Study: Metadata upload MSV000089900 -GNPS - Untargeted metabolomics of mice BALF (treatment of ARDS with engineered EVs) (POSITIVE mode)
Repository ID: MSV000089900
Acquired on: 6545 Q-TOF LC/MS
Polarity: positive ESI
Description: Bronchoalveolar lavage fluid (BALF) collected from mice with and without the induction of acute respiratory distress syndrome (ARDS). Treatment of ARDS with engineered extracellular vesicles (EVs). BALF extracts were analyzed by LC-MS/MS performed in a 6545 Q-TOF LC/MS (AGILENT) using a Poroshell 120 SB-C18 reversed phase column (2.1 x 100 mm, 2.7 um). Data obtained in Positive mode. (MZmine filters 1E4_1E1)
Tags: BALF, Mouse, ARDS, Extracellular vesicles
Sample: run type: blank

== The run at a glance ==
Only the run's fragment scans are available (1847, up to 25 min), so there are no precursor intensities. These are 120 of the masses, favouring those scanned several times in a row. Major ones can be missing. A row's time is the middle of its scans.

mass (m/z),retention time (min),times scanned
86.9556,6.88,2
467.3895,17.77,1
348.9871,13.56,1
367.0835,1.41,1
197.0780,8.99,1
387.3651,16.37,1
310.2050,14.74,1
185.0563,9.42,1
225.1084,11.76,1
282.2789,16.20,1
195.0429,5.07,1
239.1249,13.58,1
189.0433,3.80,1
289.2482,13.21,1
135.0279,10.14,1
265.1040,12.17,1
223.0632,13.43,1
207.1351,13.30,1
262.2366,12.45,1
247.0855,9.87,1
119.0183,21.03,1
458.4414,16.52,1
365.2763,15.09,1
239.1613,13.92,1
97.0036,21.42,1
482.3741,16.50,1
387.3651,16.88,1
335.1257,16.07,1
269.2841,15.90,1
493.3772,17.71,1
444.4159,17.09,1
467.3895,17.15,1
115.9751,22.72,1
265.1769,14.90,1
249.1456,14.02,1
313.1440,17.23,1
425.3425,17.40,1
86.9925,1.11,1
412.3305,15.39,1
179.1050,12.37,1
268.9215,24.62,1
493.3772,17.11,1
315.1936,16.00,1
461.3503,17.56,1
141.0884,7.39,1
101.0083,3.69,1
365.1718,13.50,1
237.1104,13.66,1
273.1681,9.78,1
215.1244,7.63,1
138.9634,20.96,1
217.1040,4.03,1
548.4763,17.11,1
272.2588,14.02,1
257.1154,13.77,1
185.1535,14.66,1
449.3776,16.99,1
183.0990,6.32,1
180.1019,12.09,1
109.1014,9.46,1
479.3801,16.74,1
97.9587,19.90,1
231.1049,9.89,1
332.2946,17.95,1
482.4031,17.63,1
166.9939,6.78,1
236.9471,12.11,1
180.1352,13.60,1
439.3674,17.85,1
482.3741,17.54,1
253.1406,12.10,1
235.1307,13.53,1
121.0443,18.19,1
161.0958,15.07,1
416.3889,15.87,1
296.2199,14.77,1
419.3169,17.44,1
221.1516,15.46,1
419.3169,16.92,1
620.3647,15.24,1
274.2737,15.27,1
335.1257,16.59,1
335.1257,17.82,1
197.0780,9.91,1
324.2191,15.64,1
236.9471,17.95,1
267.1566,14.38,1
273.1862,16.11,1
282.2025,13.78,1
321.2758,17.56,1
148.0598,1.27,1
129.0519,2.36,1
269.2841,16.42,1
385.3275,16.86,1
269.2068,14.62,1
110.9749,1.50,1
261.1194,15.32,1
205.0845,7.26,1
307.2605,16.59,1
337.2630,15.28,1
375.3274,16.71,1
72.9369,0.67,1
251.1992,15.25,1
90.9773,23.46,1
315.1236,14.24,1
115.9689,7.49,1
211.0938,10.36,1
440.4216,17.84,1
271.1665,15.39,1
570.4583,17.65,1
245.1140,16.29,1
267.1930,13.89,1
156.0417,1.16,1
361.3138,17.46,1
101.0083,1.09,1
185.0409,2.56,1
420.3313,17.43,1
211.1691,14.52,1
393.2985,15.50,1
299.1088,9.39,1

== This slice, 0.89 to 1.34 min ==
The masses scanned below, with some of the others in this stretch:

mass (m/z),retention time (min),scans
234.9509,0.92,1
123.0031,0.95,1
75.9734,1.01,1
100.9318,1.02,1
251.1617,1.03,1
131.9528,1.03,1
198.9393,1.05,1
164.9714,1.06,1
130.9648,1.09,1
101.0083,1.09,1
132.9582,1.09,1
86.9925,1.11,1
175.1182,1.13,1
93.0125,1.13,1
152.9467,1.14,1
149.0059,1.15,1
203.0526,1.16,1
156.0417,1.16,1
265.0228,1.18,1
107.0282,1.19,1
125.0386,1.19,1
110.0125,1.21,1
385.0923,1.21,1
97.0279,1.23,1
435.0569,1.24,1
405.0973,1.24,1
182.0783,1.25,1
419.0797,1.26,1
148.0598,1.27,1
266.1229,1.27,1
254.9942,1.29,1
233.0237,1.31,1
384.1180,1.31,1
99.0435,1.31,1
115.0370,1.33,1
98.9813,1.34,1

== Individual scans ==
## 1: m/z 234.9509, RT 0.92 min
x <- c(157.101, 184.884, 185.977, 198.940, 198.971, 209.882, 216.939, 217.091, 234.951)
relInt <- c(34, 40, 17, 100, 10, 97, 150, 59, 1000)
Reads as inorganic or metal-containing ion. This scan alone may not settle the call.

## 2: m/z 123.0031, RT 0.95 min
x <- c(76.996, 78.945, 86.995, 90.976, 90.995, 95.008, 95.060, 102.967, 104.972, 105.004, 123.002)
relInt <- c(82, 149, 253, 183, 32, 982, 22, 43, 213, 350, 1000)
Mass differences fit CO to 95.008, CH4O to 90.976. No formula scored well. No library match.

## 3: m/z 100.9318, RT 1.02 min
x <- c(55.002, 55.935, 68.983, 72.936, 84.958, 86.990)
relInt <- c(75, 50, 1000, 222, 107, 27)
Reads as inorganic or metal-containing ion.

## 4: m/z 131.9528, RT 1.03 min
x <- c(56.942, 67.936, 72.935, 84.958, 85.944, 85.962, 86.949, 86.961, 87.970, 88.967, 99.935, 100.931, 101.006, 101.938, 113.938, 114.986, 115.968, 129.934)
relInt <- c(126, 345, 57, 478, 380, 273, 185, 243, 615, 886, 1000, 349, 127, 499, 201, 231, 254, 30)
Reads as inorganic or metal-containing ion. This scan alone may not settle the call.

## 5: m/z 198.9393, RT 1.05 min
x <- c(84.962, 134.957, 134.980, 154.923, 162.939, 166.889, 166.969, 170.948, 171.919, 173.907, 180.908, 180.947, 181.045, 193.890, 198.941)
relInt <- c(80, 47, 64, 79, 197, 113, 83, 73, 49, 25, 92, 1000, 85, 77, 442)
Reads as inorganic or metal-containing ion. This scan alone may not settle the call.

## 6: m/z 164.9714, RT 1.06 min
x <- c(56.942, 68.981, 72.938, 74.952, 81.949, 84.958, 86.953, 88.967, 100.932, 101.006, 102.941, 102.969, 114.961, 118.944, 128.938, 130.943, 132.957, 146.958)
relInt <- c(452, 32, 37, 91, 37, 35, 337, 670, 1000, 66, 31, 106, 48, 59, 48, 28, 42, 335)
Reads as inorganic or metal-containing ion.

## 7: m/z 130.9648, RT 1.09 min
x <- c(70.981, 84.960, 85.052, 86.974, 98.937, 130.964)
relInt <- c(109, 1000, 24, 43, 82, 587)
Reads as inorganic or metal-containing ion. This scan alone may not settle the call.

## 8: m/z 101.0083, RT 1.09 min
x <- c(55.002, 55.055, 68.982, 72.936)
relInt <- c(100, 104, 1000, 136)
Reads as inorganic or metal-containing ion.

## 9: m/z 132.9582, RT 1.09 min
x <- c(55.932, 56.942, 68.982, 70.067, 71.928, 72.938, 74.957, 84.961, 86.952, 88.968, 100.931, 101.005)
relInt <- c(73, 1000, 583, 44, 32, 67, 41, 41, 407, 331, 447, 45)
Reads as inorganic or metal-containing ion.

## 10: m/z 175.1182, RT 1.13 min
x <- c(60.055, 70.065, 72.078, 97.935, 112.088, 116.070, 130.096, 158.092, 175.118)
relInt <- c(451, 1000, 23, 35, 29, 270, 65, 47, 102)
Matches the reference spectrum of Arginine. Formula C6H14N4O2, ion [M+H]+, structure C(CCC(N)C(=O)O)NC(=N)N. Isomers are not excluded. Belongs to Organic acids and derivatives / Carboxylic acids and derivatives.
Annotated peaks:
  70.065: C4H8N+
  112.088: C5H10N3+ (CH5NO2 lost)
  116.070: C5H10NO2+ (*CCCC(N)C(=O)O)
  158.092: C6H12N3O2+ (NH3 lost)
  175.118: C6H15N4O2+ precursor

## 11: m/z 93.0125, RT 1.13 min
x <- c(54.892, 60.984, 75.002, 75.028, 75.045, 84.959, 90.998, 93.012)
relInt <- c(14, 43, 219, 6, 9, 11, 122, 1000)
Tentative composition CH5N2OS+. Another ion of the same compound would help confirm this.

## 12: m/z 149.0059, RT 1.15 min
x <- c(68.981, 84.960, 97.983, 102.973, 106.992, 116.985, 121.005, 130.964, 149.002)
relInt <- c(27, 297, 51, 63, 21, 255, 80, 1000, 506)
Reads as inorganic or metal-containing ion.

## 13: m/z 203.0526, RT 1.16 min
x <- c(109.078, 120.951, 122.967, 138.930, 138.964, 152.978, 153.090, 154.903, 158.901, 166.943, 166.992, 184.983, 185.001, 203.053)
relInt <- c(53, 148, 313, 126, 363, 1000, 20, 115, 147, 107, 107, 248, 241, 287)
Tentative composition C6H12NaO6+. Another ion of the same compound would help confirm this. Some main peaks are unassigned, so the spectrum may be mixed.

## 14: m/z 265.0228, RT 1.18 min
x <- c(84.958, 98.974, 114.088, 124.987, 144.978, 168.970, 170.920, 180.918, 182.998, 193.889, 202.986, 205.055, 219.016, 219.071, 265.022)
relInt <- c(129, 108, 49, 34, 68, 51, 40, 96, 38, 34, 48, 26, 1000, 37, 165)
Reads as metal adduct ion.

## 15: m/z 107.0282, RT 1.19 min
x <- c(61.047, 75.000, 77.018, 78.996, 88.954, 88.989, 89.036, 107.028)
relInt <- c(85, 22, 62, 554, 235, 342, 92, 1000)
Mass differences fit C2H4 to 78.996, CH2O to 77.018. No formula scored well. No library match.

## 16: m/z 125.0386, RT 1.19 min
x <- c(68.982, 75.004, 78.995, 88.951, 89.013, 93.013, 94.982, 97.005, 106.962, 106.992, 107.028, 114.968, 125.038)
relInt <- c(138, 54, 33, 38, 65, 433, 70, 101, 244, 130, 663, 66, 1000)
Likely aluminium adduct ion: AlC2H10O4+.

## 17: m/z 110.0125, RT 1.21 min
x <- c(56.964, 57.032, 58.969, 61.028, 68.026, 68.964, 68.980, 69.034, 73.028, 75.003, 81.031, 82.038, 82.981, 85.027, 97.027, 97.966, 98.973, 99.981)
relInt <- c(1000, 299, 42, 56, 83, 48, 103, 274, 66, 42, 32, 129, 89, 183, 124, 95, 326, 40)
No formula scored well. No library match.

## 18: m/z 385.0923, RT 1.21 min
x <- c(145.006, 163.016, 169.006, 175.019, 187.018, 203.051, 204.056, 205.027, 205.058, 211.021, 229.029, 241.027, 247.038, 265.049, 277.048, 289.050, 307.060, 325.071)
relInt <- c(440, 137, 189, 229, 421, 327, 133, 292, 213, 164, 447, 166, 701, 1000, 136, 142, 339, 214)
Mass differences fit C2H4O2 to 325.071, C6H12O6 to 205.027. Candidate ion formulas, none certain: C12H21N2O10S+ 0.20. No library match.

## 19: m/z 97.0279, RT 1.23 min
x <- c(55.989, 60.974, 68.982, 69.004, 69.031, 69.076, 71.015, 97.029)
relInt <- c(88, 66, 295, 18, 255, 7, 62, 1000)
Tentative composition C5H5O2+. Another ion of the same compound would help confirm this.

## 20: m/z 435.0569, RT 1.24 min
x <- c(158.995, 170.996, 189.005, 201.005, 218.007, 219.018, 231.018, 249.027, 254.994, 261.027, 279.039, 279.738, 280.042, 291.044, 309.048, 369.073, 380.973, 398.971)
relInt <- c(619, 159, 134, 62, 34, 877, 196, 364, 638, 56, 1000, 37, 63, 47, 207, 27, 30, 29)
Reads as metal adduct ion.

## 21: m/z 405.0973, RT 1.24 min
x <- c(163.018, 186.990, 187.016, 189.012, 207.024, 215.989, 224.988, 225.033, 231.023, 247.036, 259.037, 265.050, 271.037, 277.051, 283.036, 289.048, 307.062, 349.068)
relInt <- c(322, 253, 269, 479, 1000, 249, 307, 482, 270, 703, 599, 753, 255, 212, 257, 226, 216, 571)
Mass differences fit C6H10O4 to 259.037, C6H12O6 to 225.033. No formula scored well. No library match.

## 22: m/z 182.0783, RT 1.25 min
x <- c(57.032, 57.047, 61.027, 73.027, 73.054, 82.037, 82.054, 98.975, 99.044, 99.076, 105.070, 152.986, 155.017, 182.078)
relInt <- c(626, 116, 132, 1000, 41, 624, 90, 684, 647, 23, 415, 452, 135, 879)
No formula scored well. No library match.

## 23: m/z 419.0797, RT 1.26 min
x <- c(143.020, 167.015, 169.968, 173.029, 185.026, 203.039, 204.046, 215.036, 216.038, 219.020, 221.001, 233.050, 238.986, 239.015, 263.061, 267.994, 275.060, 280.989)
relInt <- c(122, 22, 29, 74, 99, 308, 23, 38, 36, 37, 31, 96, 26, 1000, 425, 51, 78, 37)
Mass differences fit C6H12O6 to 239.015. Candidate ion formulas, none certain: C18H20NaO8S+ 0.10. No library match.

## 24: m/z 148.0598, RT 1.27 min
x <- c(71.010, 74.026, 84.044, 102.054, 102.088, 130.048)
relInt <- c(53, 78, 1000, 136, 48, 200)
[M+H]+ of C5H9NO4: glutamic acid, NC(CCC(=O)O)C(=O)O. Class: Carboxylic acids and derivatives.
Annotated peaks:
  84.044: C4H6NO+ (CH2O2 + H2O lost)
  102.054: C4H8NO2+ (CH2O2 lost)
  130.048: C5H8NO3+ (H2O lost)
Chance of each structure for C5H9NO4 [M+H]+:
  92% glutamic acid, NC(CCC(=O)O)C(=O)O
  8% other

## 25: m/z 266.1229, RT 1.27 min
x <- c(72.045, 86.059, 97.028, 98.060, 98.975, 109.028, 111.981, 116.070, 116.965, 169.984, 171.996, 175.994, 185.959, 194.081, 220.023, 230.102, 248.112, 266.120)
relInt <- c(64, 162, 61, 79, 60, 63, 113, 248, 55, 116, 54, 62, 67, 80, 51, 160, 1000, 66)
Ion C10H20NO7+, likely [M+H]+ of C10H19NO7; structure open. Class: Carboxylic acids and derivatives. This scan alone may not settle the call.
Annotated peaks:
  72.045: C3H6NO+
  86.059: C4H8NO+
  97.028: C5H5O2+
  98.060: C5H8NO+
  109.028: C6H5O2+
  116.070: C5H10NO2+
  194.081: C10H12NO3+
  230.102: C10H16NO5+ (2 H2O lost)
  248.112: C10H18NO6+ (H2O lost)
Chance of each structure for C10H19NO7 [M+H]+:
  25% 1-[(3-carboxypropyl)amino]-1-deoxy-fructofuranose, O=C(O)CCCNCC1(O)OC(CO)C(O)C1O
  7% O=C(O)CCCNCC1(O)OCC(O)C(O)C1O
  5% O=C(O)CCCNC1C(O)OC(CO)C(O)C1O
  3% O=C(O)CCCNCC(=O)C(O)C(O)C(O)CO
  3% O=C(O)CCCNCC1OC(O)(CO)C(O)C1O
  57% other

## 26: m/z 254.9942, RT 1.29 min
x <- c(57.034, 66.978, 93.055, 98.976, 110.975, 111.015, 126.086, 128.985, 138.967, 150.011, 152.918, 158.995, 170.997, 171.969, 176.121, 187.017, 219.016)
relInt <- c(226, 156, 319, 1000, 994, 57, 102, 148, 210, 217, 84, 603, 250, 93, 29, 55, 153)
Mass differences fit HCl to 219.016. No formula scored well. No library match.

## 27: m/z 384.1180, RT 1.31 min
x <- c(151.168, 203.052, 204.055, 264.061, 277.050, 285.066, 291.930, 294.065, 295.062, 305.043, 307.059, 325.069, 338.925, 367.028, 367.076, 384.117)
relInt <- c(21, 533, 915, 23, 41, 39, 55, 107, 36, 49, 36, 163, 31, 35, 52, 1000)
Mass differences fit C6H12O6 to 204.055. Candidate ion formulas, none certain: C17H17F3N3O4+ 0.08. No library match.

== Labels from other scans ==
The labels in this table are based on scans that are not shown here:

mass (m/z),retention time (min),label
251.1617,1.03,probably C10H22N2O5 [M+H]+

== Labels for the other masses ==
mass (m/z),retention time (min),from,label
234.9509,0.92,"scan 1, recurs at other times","probably an inorganic or metal-containing ion (perhaps background, or a peak's tail)"
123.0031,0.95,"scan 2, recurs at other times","unknown (perhaps background, or a peak's tail)"
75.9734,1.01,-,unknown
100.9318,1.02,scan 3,probably an inorganic or metal-containing ion
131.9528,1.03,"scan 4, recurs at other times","probably an inorganic or metal-containing ion (perhaps background, or a peak's tail)"
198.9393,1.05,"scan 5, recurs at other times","probably an inorganic or metal-containing ion (perhaps background, or a peak's tail)"
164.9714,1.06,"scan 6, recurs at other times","probably an inorganic or metal-containing ion (perhaps background, or a peak's tail)"
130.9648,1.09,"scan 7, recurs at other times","probably an inorganic or metal-containing ion (perhaps background, or a peak's tail)"
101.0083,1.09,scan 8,probably an inorganic or metal-containing ion
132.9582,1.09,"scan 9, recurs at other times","probably an inorganic or metal-containing ion (perhaps background, or a peak's tail)"
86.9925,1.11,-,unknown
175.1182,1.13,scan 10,"putatively Arginine, C6H14N4O2 [M+H]+"
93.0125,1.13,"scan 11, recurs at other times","tentatively CH5N2OS+ (perhaps background, or a peak's tail)"
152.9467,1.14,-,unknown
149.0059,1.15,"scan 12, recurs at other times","probably an inorganic or metal-containing ion (perhaps background, or a peak's tail)"
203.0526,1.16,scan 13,tentatively C6H12NaO6+ (the spectrum may be mixed)
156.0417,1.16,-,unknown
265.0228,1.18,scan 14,probably a metal adduct ion
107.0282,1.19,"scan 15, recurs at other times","unknown (perhaps background, or a peak's tail)"
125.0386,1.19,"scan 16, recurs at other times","probably an aluminium adduct ion (perhaps background, or a peak's tail)"
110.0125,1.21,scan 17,unknown
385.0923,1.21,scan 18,unknown
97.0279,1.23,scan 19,tentatively C5H5O2+
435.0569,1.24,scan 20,probably a metal adduct ion
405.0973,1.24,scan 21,unknown
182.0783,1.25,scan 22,unknown
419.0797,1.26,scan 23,unknown
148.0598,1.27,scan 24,"glutamic acid, C5H9NO4 [M+H]+"
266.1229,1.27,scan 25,probably C10H19NO7 [M+H]+
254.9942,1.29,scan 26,unknown
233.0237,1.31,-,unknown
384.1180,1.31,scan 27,unknown
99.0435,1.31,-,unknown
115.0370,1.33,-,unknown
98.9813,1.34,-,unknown